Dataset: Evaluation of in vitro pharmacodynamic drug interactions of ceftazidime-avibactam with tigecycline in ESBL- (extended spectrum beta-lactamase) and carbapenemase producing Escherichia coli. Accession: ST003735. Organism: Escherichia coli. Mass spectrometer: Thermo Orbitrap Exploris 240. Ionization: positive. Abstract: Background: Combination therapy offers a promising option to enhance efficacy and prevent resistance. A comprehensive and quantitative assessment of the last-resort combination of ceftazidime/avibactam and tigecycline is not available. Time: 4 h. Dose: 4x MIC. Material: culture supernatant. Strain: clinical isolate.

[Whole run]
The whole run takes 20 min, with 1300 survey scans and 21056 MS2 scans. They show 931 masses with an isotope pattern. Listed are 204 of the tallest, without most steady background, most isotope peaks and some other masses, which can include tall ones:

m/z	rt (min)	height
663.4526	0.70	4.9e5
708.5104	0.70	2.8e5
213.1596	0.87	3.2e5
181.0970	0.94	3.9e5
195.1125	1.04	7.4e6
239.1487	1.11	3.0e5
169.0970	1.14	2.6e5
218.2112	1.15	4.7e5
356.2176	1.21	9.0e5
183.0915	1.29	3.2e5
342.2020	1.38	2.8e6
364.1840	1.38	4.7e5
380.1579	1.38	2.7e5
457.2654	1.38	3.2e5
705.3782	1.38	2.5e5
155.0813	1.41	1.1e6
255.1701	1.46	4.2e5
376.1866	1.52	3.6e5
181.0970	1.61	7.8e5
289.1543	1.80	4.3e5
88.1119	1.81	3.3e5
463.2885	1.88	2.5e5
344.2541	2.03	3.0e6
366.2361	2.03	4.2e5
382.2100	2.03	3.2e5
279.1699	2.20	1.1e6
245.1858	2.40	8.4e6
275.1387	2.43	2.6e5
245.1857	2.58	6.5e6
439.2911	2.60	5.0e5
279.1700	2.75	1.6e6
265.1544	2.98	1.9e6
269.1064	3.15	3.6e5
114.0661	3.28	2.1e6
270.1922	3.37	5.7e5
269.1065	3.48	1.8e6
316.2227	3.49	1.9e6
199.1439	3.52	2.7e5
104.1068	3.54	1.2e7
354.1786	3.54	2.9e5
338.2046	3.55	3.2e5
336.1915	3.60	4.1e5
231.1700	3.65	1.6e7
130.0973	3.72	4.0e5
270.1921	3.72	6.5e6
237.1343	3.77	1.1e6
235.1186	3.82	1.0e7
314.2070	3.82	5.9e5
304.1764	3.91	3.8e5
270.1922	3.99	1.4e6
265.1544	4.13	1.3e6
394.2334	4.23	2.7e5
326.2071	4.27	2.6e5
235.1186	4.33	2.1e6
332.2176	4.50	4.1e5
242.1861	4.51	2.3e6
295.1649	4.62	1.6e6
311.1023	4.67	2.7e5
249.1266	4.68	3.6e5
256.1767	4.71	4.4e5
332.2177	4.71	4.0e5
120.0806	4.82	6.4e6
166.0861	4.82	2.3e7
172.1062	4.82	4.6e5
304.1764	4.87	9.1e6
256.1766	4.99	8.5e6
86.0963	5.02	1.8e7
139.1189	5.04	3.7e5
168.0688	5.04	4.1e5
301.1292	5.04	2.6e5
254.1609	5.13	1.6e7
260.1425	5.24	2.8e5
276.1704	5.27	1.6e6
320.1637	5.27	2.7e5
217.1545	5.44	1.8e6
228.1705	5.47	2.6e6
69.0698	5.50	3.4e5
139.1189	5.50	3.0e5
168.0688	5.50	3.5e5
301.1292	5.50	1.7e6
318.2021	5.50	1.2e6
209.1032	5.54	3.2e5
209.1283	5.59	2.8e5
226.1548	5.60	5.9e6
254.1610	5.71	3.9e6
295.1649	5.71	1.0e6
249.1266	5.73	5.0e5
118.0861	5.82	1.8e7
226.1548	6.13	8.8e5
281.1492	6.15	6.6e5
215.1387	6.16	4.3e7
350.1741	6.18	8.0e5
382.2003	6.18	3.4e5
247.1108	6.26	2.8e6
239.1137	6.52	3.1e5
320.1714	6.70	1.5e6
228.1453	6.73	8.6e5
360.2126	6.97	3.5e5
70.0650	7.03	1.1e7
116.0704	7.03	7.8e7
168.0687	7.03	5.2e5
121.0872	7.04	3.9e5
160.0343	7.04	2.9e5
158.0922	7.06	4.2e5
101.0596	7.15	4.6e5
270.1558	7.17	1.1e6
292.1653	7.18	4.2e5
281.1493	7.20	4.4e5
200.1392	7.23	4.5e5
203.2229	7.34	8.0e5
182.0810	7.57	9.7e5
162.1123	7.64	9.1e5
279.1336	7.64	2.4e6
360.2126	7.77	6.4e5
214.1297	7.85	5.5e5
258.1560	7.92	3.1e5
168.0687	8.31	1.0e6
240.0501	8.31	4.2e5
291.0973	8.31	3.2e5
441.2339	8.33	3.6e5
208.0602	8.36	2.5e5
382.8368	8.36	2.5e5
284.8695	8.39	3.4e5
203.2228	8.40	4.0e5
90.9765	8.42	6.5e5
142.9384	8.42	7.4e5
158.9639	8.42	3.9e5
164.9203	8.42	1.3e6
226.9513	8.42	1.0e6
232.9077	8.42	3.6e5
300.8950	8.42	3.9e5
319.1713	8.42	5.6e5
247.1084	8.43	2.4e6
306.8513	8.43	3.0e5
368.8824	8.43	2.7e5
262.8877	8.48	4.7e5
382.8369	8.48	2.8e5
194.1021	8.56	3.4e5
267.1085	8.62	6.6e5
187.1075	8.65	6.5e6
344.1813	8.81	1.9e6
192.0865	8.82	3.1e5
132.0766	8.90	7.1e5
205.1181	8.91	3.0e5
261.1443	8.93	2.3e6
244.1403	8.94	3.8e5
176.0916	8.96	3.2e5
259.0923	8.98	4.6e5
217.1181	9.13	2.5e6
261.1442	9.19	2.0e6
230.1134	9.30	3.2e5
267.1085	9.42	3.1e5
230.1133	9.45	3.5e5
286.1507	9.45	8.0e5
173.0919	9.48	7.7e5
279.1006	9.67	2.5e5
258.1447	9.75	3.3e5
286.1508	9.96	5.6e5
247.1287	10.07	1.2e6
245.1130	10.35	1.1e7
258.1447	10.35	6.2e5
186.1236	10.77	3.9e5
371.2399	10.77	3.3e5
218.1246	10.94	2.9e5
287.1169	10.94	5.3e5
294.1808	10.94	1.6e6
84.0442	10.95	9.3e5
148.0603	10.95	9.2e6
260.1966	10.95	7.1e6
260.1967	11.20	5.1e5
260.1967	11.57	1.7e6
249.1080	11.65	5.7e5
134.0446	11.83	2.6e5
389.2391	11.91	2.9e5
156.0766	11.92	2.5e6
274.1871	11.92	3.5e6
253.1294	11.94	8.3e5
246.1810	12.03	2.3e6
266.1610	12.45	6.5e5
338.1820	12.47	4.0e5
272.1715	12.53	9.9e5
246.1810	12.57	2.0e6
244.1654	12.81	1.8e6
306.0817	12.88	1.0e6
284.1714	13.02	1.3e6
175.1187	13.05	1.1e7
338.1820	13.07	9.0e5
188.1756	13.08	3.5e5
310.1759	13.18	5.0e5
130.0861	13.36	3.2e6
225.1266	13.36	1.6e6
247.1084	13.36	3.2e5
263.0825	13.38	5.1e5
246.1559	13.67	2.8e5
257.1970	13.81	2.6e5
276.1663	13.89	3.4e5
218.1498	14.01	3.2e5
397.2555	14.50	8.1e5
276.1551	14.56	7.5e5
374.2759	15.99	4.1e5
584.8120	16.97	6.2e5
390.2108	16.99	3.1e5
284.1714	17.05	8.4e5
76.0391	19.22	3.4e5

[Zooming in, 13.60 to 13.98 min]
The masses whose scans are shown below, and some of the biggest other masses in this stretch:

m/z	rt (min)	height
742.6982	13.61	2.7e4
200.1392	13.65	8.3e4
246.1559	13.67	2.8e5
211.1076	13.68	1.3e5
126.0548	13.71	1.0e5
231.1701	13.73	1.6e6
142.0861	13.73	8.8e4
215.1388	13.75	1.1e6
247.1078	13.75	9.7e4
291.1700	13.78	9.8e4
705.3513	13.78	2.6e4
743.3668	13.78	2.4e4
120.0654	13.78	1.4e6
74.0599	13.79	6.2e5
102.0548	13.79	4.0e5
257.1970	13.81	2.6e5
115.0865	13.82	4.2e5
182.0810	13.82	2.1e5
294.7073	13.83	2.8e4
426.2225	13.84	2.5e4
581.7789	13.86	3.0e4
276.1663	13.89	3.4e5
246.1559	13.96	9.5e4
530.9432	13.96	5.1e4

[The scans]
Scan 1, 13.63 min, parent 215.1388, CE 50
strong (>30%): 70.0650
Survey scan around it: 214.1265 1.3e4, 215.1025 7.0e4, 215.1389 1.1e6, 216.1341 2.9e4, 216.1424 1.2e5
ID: Composition C10H19N2O3+; not identified further.
Peaks: 70.0650: C4H8N+

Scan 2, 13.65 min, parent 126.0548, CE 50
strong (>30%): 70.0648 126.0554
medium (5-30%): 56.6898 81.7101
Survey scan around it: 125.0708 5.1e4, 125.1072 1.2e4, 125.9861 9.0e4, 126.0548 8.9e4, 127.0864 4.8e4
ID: Ion formula probably C6H8NO2+. This scan alone may not settle the call. The spectrum may be mixed.

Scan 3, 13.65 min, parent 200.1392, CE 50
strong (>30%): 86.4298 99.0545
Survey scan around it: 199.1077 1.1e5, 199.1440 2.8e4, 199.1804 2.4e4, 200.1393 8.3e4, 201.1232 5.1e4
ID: Composition C9H18N3O2+; not identified further. This scan alone may not settle the call.
Peaks: 99.0545: C4H7N2O+

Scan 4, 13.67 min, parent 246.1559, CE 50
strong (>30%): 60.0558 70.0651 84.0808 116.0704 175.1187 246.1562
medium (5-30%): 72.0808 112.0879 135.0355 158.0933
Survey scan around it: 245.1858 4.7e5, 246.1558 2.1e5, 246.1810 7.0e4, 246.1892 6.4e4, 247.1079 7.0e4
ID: C9H20N5O3+; most likely C9H19N5O3 as [M+H]+. No structure assigned.
Peaks: 246.1562: C9H20N5O3+ precursor; 175.1187: C6H15N4O2+; 116.0704: C5H10NO2+; 84.0808: C5H10N+; 72.0808: C4H10N+; 70.0651: C4H8N+
Ranked candidates for C9H19N5O3 [M+H]+: Arginylalanine, CC(NC(=O)C(N)CCCNC(=N)N)C(=O)O (0.42); alanylarginine, CC(N)C(=O)NC(CCCN=C(N)N)C(=O)O (0.05); something else (0.53)

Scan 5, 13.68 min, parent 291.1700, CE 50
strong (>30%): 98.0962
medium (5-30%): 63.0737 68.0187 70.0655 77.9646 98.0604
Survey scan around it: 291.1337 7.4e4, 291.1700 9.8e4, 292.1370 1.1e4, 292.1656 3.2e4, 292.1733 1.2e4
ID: Tentatively ethyl piperidinoacetylaminobenzoate, CCOC(=O)c1ccc(NC(=O)CN2CCCCC2)cc1 or a related isomer (C16H22N2O3, [M+H]+).
Peaks: 98.0962: C6H12N+; 98.0604: C5H8NO+; 70.0655: C4H8N+
Ranked candidates for C16H22N2O3 [M+H]+: ethyl piperidinoacetylaminobenzoate, CCOC(=O)c1ccc(NC(=O)CN2CCCCC2)cc1 (0.37); CN1CCCCC1C(=O)NC(Cc1ccccc1)C(=O)O (0.05); something else (0.58)

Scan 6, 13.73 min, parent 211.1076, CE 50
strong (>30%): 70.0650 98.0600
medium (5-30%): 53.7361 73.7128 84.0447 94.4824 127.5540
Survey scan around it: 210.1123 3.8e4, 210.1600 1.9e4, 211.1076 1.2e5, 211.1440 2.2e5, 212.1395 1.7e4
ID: Composition C10H15N2O3+; not identified further. The spectrum may be mixed.
Peaks: 98.0600: C5H8NO+; 84.0447: C4H6NO+; 70.0650: C4H8N+

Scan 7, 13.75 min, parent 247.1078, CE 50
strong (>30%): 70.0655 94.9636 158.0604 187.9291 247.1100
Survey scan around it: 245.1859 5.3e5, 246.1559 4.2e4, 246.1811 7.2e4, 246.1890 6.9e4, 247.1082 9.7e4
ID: Composition C8H20N2NaO3S+; not identified further. Class: Organic sulfonic acids and derivatives. This ion alone may not settle the call.
Peaks: 247.1100: C8H20N2NaO3S+ precursor; 158.0604: C5H13NNaOS+; 70.0655: C4H8N+

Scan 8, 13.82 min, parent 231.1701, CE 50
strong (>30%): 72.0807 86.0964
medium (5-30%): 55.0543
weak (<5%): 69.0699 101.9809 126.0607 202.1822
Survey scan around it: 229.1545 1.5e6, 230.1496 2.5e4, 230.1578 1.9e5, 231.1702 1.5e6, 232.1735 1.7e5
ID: Tentatively ValylIsoleucine, CCC(C)C(NC(=O)C(N)C(C)C)C(=O)O or a related isomer (C11H22N2O3, [M+H]+). Class: Carboxylic acids and derivatives.
Peaks: 86.0964: C5H12N+; 72.0807: C4H10N+; 69.0699: C5H9+; 55.0543: C4H7+

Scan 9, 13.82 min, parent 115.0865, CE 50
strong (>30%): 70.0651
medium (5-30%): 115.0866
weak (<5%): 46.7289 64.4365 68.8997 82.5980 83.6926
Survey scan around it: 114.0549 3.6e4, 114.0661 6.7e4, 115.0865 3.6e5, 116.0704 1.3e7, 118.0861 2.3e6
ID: Composition C5H11N2O+; not identified further. This scan alone may not settle the call.
Peaks: 115.0866: C5H11N2O+ precursor; 70.0651: C4H8N+
Ranked candidates: 3-aminopiperidin-2-one, NC1CCCNC1=O as [M+H]+ (0.26); Ornithine, NCCCC(N)C(=O)O as [M+H-H2O]+ (0.14); prolinamide, NC(=O)C1CCCN1 as [M+H]+ (0.04); something else (0.56)

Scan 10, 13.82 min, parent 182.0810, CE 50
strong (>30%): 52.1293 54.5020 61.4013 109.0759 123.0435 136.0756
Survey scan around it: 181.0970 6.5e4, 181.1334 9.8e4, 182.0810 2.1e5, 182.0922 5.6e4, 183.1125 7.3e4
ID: Composition C9H12NO3+; not identified further. Much of the strong signal is not assigned to this ion.

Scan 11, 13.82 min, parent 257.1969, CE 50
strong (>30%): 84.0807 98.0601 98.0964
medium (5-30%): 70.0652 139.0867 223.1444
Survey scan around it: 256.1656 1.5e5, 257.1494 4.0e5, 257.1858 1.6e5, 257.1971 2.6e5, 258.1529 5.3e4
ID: Composition C12H25N4O2+; not identified further.
Peaks: 139.0867: C7H11N2O+; 98.0964: C6H12N+; 98.0601: C5H8NO+; 84.0807: C5H10N+; 70.0652: C4H8N+

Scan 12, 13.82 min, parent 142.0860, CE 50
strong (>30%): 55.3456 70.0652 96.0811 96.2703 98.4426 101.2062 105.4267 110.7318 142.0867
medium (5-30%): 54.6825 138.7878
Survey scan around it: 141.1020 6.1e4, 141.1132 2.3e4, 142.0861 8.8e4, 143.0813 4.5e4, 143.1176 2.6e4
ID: Composition C7H12NO2+; not identified further. Much of the strong signal is not assigned to this ion.

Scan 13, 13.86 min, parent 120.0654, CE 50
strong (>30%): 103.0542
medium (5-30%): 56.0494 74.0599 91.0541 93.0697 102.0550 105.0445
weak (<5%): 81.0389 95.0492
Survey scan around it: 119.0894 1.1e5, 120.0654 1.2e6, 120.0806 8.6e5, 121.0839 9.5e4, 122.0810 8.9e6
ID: Composition C4H10NO3+; not identified further.

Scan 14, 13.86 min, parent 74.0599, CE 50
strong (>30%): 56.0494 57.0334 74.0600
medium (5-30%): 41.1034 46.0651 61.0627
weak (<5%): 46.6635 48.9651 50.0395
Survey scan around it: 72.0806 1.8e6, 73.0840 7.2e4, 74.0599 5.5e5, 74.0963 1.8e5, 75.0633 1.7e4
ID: C3H8NO+; most likely C3H7NO as [M+H]+. No structure assigned.
Peaks: 74.0600: C3H8NO+ precursor; 57.0334: C3H5O+; 56.0494: C3H6N+; 46.0651: C2H8N+
Ranked candidates for C3H7NO [M+H]+: Aminoacetone, CC(=O)CN (0.39); Propanamide, CCC(N)=O (0.09); 2-aminoprop-2-en-1-ol, C=C(N)CO (0.03); something else (0.49)

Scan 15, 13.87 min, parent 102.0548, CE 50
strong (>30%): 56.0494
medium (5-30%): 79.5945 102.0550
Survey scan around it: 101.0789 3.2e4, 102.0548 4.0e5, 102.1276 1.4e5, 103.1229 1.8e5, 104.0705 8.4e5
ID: Composition C4H8NO2+; not identified further. This scan alone may not settle the call.
Peaks: 102.0550: C4H8NO2+ precursor; 56.0494: C3H6N+
Ranked candidates for C4H7NO2 [M+H]+: 1-methylaziridine-2-carboxylic acid, CN1CC1C(=O)O (0.12); 2-hydroxybut-3-enamide, C=CC(O)C(N)=O (0.06); 3-amino-2-methylacrylic acid, CC(=CN)C(=O)O (0.04); something else (0.78)

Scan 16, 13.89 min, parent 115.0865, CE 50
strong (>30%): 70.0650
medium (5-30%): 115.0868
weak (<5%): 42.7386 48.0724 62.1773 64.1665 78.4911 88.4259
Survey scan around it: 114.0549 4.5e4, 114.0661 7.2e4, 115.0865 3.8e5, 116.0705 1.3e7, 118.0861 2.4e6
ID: Composition C5H11N2O+; not identified further. Class: Carboxylic acids and derivatives. This scan alone may not settle the call.
Peaks: 115.0868: C5H11N2O+ precursor; 70.0650: C4H8N+

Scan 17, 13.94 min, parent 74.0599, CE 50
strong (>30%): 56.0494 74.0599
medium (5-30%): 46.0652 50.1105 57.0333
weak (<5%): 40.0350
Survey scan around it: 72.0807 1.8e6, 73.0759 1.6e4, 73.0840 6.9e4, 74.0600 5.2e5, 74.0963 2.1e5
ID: C3H8NO+; most likely C3H7NO as [M+H]+. No structure assigned.
Peaks: 74.0599: C3H8NO+ precursor; 57.0333: C3H5O+; 56.0494: C3H6N+; 46.0652: C2H8N+
Ranked candidates for C3H7NO [M+H]+: Aminoacetone, CC(=O)CN (0.39); Propanamide, CCC(N)=O (0.09); 2-aminoprop-2-en-1-ol, C=C(N)CO (0.03); something else (0.49)

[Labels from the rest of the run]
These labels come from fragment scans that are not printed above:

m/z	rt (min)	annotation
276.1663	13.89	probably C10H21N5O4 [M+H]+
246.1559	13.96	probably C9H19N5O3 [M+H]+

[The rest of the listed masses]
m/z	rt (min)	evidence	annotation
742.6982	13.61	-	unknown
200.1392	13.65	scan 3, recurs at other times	probably C9H18N3O2+ (perhaps background, or a peak's tail)
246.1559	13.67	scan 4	probably C9H19N5O3 [M+H]+
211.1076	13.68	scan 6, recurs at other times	C10H15N2O3+ (the spectrum may be mixed) (perhaps background, or a peak's tail)
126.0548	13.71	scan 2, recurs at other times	tentatively C6H8NO2+ (the spectrum may be mixed) (perhaps background, or a peak's tail)
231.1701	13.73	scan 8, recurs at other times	tentatively ValylIsoleucine or an isomer, C11H22N2O3 [M+H]+ (perhaps background, or a peak's tail)
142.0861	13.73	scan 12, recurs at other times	probably C7H12NO2+ (the spectrum may be mixed) (perhaps background, or a peak's tail)
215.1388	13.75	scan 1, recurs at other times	C10H19N2O3+ (perhaps background, or a peak's tail)
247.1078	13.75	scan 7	probably C8H20N2NaO3S+
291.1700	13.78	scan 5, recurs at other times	tentatively ethyl piperidinoacetylaminobenzoate or an isomer, C16H22N2O3 [M+H]+ (perhaps background, or a peak's tail)
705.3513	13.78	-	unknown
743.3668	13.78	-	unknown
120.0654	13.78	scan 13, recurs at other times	probably C4H10NO3+ (perhaps background, or a peak's tail)
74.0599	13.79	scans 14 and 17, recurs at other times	probably C3H7NO [M+H]+ (perhaps background, or a peak's tail)
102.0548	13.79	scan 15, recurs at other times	probably C4H8NO2+ (perhaps background, or a peak's tail)
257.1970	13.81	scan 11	C12H25N4O2+
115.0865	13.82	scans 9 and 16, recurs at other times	probably C5H11N2O+ (perhaps background, or a peak's tail)
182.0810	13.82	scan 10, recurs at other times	probably C9H12NO3+ (the spectrum may be mixed) (perhaps background, or a peak's tail)
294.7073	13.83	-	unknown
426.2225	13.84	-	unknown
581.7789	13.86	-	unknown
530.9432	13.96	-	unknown